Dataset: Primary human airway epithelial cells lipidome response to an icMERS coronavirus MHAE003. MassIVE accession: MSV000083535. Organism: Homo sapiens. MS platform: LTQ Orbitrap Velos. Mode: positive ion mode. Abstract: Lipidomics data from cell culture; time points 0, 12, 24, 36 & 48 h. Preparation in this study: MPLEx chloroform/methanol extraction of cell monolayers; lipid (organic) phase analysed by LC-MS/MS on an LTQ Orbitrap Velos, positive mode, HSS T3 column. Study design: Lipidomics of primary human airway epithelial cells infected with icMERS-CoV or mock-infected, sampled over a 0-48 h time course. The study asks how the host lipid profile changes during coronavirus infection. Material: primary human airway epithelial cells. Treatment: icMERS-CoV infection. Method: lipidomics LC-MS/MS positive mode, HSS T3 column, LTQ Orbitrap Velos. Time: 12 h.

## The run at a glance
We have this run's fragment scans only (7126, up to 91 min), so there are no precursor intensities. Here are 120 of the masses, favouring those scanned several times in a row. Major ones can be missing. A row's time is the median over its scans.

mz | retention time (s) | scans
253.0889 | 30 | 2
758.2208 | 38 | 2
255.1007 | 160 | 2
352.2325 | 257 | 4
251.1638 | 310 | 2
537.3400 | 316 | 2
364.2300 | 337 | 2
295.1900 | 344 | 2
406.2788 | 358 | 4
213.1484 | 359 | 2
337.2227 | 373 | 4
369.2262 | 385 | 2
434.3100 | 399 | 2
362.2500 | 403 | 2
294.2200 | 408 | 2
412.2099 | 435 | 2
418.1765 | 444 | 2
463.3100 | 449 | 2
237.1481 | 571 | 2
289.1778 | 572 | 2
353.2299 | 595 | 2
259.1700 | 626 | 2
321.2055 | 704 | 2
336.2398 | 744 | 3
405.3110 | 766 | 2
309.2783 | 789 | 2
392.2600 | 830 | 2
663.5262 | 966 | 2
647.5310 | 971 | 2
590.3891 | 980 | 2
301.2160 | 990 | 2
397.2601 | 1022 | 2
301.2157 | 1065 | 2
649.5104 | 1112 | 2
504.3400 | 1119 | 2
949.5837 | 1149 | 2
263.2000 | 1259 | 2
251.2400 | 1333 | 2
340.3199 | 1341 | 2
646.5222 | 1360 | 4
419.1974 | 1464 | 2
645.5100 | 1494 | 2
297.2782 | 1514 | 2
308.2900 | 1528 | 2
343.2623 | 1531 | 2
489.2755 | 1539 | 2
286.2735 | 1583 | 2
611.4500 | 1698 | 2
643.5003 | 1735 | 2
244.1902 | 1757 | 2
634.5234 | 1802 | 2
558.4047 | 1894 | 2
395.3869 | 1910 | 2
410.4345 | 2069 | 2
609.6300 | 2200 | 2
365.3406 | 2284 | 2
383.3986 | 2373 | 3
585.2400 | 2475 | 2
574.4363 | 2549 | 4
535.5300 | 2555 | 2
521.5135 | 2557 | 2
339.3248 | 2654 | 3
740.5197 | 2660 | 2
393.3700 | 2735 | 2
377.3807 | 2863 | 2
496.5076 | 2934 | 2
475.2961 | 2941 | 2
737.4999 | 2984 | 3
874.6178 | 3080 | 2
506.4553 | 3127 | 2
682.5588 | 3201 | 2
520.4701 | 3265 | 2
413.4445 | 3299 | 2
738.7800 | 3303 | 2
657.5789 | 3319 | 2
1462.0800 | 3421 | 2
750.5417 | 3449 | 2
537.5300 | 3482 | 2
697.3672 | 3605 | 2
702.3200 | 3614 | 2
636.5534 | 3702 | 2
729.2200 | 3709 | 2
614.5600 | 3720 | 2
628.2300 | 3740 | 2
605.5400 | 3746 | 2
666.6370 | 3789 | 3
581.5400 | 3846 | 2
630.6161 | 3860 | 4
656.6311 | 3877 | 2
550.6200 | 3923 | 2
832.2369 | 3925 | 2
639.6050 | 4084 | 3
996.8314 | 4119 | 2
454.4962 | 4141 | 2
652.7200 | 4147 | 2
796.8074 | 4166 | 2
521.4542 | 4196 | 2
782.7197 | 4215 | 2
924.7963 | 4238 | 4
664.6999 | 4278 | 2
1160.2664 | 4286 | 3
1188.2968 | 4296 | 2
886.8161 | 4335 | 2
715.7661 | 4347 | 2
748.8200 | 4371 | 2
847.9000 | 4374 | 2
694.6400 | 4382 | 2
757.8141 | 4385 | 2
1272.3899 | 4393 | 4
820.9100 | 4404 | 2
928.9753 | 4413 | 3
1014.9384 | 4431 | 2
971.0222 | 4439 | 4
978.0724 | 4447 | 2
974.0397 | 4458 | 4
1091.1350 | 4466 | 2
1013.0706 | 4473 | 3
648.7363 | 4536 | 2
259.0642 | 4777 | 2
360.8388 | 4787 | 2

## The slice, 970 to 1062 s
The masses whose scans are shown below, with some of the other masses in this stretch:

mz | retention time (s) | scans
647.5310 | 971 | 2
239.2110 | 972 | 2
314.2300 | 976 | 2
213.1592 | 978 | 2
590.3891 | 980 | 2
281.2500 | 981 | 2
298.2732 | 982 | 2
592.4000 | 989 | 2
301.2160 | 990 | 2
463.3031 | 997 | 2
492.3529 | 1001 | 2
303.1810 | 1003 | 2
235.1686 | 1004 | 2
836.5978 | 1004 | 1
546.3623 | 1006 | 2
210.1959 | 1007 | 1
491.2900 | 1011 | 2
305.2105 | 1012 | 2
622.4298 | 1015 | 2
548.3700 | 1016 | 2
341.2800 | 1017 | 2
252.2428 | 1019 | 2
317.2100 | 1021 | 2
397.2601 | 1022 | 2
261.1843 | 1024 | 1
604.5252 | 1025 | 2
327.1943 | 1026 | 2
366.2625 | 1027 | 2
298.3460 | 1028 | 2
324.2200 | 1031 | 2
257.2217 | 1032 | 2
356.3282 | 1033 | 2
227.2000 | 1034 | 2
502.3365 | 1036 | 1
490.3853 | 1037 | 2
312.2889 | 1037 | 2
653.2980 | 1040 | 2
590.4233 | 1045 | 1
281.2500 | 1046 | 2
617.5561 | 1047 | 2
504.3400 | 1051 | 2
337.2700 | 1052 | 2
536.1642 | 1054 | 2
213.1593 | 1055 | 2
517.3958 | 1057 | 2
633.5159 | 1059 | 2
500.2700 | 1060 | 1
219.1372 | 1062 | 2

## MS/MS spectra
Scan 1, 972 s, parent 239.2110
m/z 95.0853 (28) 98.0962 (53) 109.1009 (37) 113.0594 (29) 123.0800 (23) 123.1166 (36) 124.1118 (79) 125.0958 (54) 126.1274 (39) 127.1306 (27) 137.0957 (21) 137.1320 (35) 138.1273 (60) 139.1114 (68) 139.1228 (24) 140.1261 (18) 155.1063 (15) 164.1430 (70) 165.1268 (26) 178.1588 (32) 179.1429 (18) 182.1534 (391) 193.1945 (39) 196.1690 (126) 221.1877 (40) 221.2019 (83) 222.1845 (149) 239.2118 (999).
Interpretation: Ion formula C14H27N2O+; adduct and structure open.
Peaks:
  95.0853: C7H11+
  98.0962: C6H12N+
  109.1009: C8H13+
  123.0800: C8H11O+
  123.1166: C9H15+
  124.1118: C8H14N+
  125.0958: C8H13O+
  126.1274: C8H16N+
  137.0957: C9H13O+
  137.1320: C10H17+
  138.1273: C9H16N+
  139.1114: C9H15O+
  139.1228: C8H15N2+
  164.1430: C11H18N+ (C3H9NO lost)
  165.1268: C11H17O+ (C3H10N2 lost)
  178.1588: C12H20N+ (C2H7NO lost)
  179.1429: C12H19O+ (C2H8N2 lost)
  182.1534: C11H20NO+ (C3H7N lost)
  196.1690: C12H22NO+ (C2H5N lost)
  221.2019: C14H25N2+ (H2O lost)
  222.1845: C14H24NO+ (NH3 lost)
  239.2118: precursor

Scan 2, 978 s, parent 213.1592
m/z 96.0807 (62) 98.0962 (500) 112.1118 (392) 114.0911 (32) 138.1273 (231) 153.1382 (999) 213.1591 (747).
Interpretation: Likely formula C11H20N2O2 ([M+H]+, ion C11H21N2O2+).
Peaks:
  96.0807: C6H10N+
  98.0962: C6H12N+
  112.1118: C7H14N+
  138.1273: C9H16N+ (C2H5NO2 lost)
  153.1382: C9H17N2+ (C2H4O2 lost)
  213.1591: precursor

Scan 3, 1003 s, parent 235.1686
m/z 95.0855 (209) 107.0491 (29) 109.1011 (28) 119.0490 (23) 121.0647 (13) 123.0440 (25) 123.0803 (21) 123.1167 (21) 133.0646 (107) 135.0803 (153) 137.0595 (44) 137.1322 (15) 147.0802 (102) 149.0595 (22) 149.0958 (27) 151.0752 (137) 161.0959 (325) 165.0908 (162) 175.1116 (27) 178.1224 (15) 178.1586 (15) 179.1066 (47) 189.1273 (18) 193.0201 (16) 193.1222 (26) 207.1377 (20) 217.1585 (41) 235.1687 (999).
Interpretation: Likely formula C15H22O2 ([M+H]+, ion C15H23O2+).
Peaks:
  95.0855: C7H11+
  107.0491: C7H7O+
  109.1011: C8H13+
  119.0490: C8H7O+
  121.0647: C8H9O+
  123.0440: C7H7O2+
  123.0803: C8H11O+
  123.1167: C9H15+
  133.0646: C9H9O+
  135.0803: C9H11O+
  137.0595: C8H9O2+ (C7H14 lost)
  137.1322: C10H17+ (C5H6O2 lost)
  147.0802: C10H11O+ (C5H12O lost)
  149.0595: C9H9O2+ (C6H14 lost)
  149.0958: C10H13O+ (C5H10O lost)
  151.0752: C9H11O2+ (C6H12 lost)
  161.0959: C11H13O+ (C4H10O lost)
  165.0908: C10H13O2+ (C5H10 lost)
  175.1116: C12H15O+ (C3H8O lost)
  179.1066: C11H15O2+ (C4H8 lost)
  189.1273: C13H17O+ (C2H6O lost)
  193.1222: C12H17O2+ (C3H6 lost)
  207.1377: C13H19O2+ (C2H4 lost)
  217.1585: C15H21O+ (H2O lost)
  235.1687: precursor

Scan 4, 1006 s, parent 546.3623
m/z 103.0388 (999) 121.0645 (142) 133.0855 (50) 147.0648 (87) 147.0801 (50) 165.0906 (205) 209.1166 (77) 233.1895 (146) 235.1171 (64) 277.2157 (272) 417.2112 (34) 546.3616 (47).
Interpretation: Likely formula C28H48O9 ([M+NH4]+, ion C28H52NO9+). Class: Benzene and substituted derivatives.
Chance of each structure for C28H48O9 [M+NH4]+:
  CC(C)(C)CC(C)(C)c1ccc(OCCOCCOCCOCCOCCOCCOCC(=O)O)cc1 (in silico): 0.21
  something else: 0.79
Peaks:
  103.0388: C4H7O3+
  121.0645: C8H9O+
  133.0855: C6H13O3+
  147.0648: C6H11O4+
  147.0801: C10H11O+
  165.0906: C10H13O2+
  209.1166: C12H17O3+
  233.1895: C16H25O+
  235.1171: C10H19O6+
  277.2157: C18H29O2+
  546.3616: precursor

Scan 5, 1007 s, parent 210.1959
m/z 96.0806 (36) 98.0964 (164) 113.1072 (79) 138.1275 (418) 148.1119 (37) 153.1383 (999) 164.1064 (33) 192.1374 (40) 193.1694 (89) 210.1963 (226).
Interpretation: Likely formula C12H23N3 ([M+H]+, ion C12H24N3+).
Peaks:
  98.0964: C6H12N+
  113.1072: C6H13N2+ (C6H11N lost)
  138.1275: C9H16N+ (C3H8N2 lost)
  153.1383: C9H17N2+ (C3H7N lost)
  193.1694: C12H21N2+ (NH3 lost)
  210.1963: precursor

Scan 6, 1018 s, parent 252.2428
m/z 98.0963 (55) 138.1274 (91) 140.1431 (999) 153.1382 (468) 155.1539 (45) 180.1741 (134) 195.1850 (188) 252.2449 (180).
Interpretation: Likely formula C15H29N3 ([M+H]+, ion C15H30N3+).
Peaks:
  98.0963: C6H12N+
  138.1274: C9H16N+
  140.1431: C9H18N+
  153.1382: C9H17N2+ (C6H13N lost)
  155.1539: C9H19N2+ (C6H11N lost)
  180.1741: C12H22N+ (C3H8N2 lost)
  195.1850: C12H23N2+ (C3H7N lost)
  252.2449: precursor

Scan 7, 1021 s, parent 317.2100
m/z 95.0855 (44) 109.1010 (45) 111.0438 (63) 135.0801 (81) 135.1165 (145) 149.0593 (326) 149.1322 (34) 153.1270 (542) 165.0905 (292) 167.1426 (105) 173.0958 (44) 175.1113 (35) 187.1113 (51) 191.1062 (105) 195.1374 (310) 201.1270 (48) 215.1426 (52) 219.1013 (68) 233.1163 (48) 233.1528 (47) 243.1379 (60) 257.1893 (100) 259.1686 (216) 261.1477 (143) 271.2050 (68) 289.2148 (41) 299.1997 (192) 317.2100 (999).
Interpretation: Ion formula C20H29O3+; adduct and structure open.
Peaks:
  95.0855: C7H11+
  109.1010: C8H13+
  111.0438: C6H7O2+
  135.0801: C9H11O+
  135.1165: C10H15+
  149.0593: C9H9O2+
  149.1322: C11H17+
  153.1270: C10H17O+
  165.0905: C10H13O2+
  167.1426: C11H19O+
  173.0958: C12H13O+
  175.1113: C12H15O+
  187.1113: C13H15O+
  191.1062: C12H15O2+
  195.1374: C12H19O2+
  201.1270: C14H17O+
  215.1426: C15H19O+
  219.1013: C13H15O3+ (C7H14 lost)
  233.1163: C14H17O3+ (C6H12 lost)
  233.1528: C15H21O2+ (C5H8O lost)
  243.1379: C16H19O2+ (C4H10O lost)
  257.1893: C18H25O+ (C2H4O2 lost)
  259.1686: C17H23O2+ (C3H6O lost)
  261.1477: C16H21O3+ (C4H8 lost)
  271.2050: C19H27O+ (CH2O2 lost)
  289.2148: C19H29O2+ (CO lost)
  299.1997: C20H27O2+ (H2O lost)
  317.2100: precursor

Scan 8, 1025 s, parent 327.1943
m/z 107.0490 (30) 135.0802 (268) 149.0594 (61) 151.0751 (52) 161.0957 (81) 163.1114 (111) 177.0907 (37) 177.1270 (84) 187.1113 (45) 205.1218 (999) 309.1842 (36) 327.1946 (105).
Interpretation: Ion formula C21H27O3+; adduct and structure open.
Peaks:
  135.0802: C9H11O+
  149.0594: C9H9O2+
  151.0751: C9H11O2+
  161.0957: C11H13O+
  163.1114: C11H15O+
  177.1270: C12H17O+
  187.1113: C13H15O+
  205.1218: C13H17O2+
  327.1946: precursor

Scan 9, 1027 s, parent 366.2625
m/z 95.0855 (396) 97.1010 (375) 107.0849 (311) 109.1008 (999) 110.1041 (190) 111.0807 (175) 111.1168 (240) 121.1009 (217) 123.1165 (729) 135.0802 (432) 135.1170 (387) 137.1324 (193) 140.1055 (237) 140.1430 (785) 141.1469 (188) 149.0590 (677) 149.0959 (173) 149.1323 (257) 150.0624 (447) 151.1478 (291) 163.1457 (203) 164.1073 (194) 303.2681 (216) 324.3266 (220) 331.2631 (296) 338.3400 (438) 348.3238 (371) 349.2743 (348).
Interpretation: Ion formula C21H36NO4+; adduct and structure open.
Peaks:
  95.0855: C7H11+
  97.1010: C7H13+
  107.0849: C8H11+
  109.1008: C8H13+
  111.0807: C7H11O+
  111.1168: C8H15+
  121.1009: C9H13+
  123.1165: C9H15+
  135.0802: C9H11O+
  135.1170: C10H15+
  137.1324: C10H17+
  149.0590: C9H9O2+
  149.0959: C10H13O+
  149.1323: C11H17+
  151.1478: C11H19+
  164.1073: C10H14NO+

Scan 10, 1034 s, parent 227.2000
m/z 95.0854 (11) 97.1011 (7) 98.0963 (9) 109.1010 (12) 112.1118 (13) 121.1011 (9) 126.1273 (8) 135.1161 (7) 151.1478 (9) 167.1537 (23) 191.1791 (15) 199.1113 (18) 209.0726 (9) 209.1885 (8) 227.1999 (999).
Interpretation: Likely formula C14H26O2 ([M+H]+, ion C14H27O2+).

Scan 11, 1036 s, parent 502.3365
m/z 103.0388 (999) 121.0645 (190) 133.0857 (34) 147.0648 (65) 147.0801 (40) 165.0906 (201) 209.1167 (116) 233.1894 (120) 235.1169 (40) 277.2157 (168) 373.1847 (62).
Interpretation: [M+NH4]+ of C26H44O8; best candidate, uncertain: CC(C)(C)CC(C)(C)c1ccc(OCCOCCOCCOCCOCCOCC(=O)O)cc1. Class: Benzene and substituted derivatives.
Chance of each structure for C26H44O8 [M+NH4]+:
  CC(C)(C)CC(C)(C)c1ccc(OCCOCCOCCOCCOCCOCC(=O)O)cc1: 0.68
  CCCCCC(C)(C)c1ccc(OCCOCCOCCOCCOCCOCC(=O)O)cc1: 0.05
  CCCCCCCCc1ccc(OCCOCCOCCOCCOCCOCC(=O)O)cc1: 0.04
  something else: 0.23
Peaks:
  103.0388: C4H7O3+
  121.0645: C8H9O+
  147.0648: C6H11O4+
  147.0801: C10H11O+
  165.0906: C10H13O2+
  209.1167: C12H17O3+
  233.1894: C16H25O+
  277.2157: C18H29O2+
  373.1847: C18H29O8+

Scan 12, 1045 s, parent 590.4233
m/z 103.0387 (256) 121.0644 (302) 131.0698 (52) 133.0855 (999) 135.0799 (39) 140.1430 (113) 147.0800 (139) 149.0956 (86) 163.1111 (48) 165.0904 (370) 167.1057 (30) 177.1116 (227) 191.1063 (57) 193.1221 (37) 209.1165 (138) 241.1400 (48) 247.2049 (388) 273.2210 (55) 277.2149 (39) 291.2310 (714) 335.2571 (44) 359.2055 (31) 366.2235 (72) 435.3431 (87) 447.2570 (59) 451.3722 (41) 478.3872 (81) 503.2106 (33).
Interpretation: [M+NH4]+ of C31H56O9; a weak lead is CCCCCCCCCc1ccc(OCCOCCOCCOCCOCCOCCOCCOCCO)cc1 or something close to it.
Chance of each structure for C31H56O9 [M+NH4]+:
  CCCCCCCCCc1ccc(OCCOCCOCCOCCOCCOCCOCCOCCO)cc1: 0.26
  CCCCCCC(C)(C)c1ccc(OCCOCCOCCOCCOCCOCCOCCOCCO)cc1: 0.11
  something else: 0.63
Peaks:
  103.0387: C4H7O3+
  121.0644: C8H9O+
  131.0698: C6H11O3+
  147.0800: C10H11O+
  149.0956: C10H13O+
  163.1111: C11H15O+
  165.0904: C10H13O2+
  191.1063: C12H15O2+
  209.1165: C12H17O3+
  247.2049: C17H27O+
  273.2210: C19H29O+
  291.2310: C19H31O2+
  447.2570: C22H39O9+
  478.3872: C29H52NO4+

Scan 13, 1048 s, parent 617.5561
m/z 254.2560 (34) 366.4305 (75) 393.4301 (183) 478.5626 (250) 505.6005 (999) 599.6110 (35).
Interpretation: Likely inorganic or metal-containing ion.

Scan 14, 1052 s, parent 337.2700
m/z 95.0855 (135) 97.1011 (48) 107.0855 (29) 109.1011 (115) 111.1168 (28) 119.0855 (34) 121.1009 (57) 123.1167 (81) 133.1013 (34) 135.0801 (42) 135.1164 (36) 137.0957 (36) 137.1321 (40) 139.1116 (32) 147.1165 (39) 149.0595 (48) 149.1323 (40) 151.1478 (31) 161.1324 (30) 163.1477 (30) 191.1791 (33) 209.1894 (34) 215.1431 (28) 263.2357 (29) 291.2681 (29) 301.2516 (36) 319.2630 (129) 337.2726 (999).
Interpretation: Best ion formula, uncertain: C21H37O3+.
Peaks:
  95.0855: C7H11+
  97.1011: C7H13+
  107.0855: C8H11+
  109.1011: C8H13+
  111.1168: C8H15+
  119.0855: C9H11+
  121.1009: C9H13+
  123.1167: C9H15+
  133.1013: C10H13+
  135.0801: C9H11O+
  135.1164: C10H15+
  137.0957: C9H13O+
  137.1321: C10H17+
  139.1116: C9H15O+
  147.1165: C11H15+
  149.0595: C9H9O2+
  149.1323: C11H17+
  151.1478: C11H19+
  161.1324: C12H17+
  163.1477: C12H19+
  191.1791: C14H23+
  209.1894: C14H25O+
  263.2357: C18H31O+ (C3H6O2 lost)
  291.2681: C20H35O+ (CH2O2 lost)
  301.2516: C21H33O+ (2 H2O lost)
  319.2630: C21H35O2+ (H2O lost)
  337.2726: precursor

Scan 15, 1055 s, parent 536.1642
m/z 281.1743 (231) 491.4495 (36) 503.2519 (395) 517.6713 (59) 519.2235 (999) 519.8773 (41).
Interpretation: Likely siloxane background ion. A better scan would help confirm this.

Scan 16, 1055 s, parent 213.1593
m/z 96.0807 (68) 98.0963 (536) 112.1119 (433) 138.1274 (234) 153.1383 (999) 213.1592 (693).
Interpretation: Likely formula C11H20N2O2 ([M+H]+, ion C11H21N2O2+).
Peaks:
  96.0807: C6H10N+
  98.0963: C6H12N+
  112.1119: C7H14N+
  138.1274: C9H16N+ (C2H5NO2 lost)
  153.1383: C9H17N2+ (C2H4O2 lost)
  213.1592: precursor

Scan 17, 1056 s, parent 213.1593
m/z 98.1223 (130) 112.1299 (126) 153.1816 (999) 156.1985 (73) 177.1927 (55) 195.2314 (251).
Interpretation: Best ion formula, uncertain: C11H21N2O2+. Much of the strong signal is not assigned to this ion.

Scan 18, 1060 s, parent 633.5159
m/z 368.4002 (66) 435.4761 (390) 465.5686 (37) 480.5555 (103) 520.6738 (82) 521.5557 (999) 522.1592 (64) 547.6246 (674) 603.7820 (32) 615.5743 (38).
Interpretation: Likely inorganic or metal-containing ion. A better scan would help confirm this.

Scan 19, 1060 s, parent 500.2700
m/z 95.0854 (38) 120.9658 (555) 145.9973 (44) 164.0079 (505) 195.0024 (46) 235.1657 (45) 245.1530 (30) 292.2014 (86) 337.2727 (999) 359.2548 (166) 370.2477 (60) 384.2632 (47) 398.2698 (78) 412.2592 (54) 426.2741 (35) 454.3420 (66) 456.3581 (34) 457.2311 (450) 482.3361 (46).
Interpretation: Likely the lipid LPE 18:2 (C23H44NO7P, [M+Na]+).
Peaks:
  145.9973: C2H6NNaO3P+
  164.0079: C2H8NNaO4P+
  195.0024: C3H9NaO6P+
  235.1657: C13H24NaO2+
  292.2014: C14H31NO3P+
  359.2548: C21H36NaO3+
  457.2311: C21H39NaO7P+ (C2H5N lost)

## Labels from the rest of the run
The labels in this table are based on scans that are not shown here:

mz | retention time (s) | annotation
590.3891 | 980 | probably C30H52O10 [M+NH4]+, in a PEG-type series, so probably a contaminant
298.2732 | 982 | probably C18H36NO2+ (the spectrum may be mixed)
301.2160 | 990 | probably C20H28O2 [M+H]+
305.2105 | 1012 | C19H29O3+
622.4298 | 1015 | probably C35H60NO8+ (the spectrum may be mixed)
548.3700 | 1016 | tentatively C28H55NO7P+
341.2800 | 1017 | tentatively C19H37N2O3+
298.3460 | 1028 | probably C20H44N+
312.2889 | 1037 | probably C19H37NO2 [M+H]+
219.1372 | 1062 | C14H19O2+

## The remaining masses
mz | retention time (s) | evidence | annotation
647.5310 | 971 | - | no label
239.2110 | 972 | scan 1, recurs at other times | C14H27N2O+ (perhaps background, or a peak's tail)
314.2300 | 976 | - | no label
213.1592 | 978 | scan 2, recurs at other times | probably C11H20N2O2 [M+H]+ (perhaps background, or a peak's tail)
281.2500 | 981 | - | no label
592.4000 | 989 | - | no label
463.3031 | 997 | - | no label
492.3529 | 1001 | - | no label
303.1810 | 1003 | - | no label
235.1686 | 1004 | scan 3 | probably C15H22O2 [M+H]+
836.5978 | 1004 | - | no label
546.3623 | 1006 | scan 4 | probably C28H48O9 [M+NH4]+, in a PEG-type series, so probably a contaminant
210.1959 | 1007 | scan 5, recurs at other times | probably C12H23N3 [M+H]+ (perhaps background, or a peak's tail)
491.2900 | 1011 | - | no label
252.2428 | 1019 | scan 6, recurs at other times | probably C15H29N3 [M+H]+ (perhaps background, or a peak's tail)
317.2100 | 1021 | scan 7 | C20H29O3+
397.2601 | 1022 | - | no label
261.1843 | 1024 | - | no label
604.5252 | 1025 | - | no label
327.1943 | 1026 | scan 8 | C21H27O3+
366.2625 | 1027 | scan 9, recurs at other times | C21H36NO4+ (perhaps background, or a peak's tail)
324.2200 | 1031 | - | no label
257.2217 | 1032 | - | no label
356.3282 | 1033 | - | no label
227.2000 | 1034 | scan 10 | probably C14H26O2 [M+H]+
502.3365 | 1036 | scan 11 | tentatively CC(C)(C)CC(C)(C)c1ccc(OCCOCCOCCOCCOCCOCC(=O)O)cc1, C26H44O8 [M+NH4]+, usually a lab contaminant
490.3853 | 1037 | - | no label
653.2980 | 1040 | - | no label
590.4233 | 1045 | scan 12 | tentatively CCCCCCCCCc1ccc(OCCOCCOCCOCCOCCOCCOCCOCCO)cc1 or an isomer, C31H56O9 [M+NH4]+, usually a lab contaminant
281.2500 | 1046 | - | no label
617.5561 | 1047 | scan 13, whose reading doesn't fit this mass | no label
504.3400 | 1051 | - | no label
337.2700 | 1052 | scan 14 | tentatively C21H37O3+
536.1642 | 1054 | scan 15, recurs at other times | probably a siloxane background ion (perhaps background, or a peak's tail)
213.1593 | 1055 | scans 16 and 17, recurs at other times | probably C11H20N2O2 [M+H]+ (perhaps background, or a peak's tail)
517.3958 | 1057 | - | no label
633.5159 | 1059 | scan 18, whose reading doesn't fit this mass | no label
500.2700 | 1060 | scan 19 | likely LPE 18:2, C23H44NO7P [M+Na]+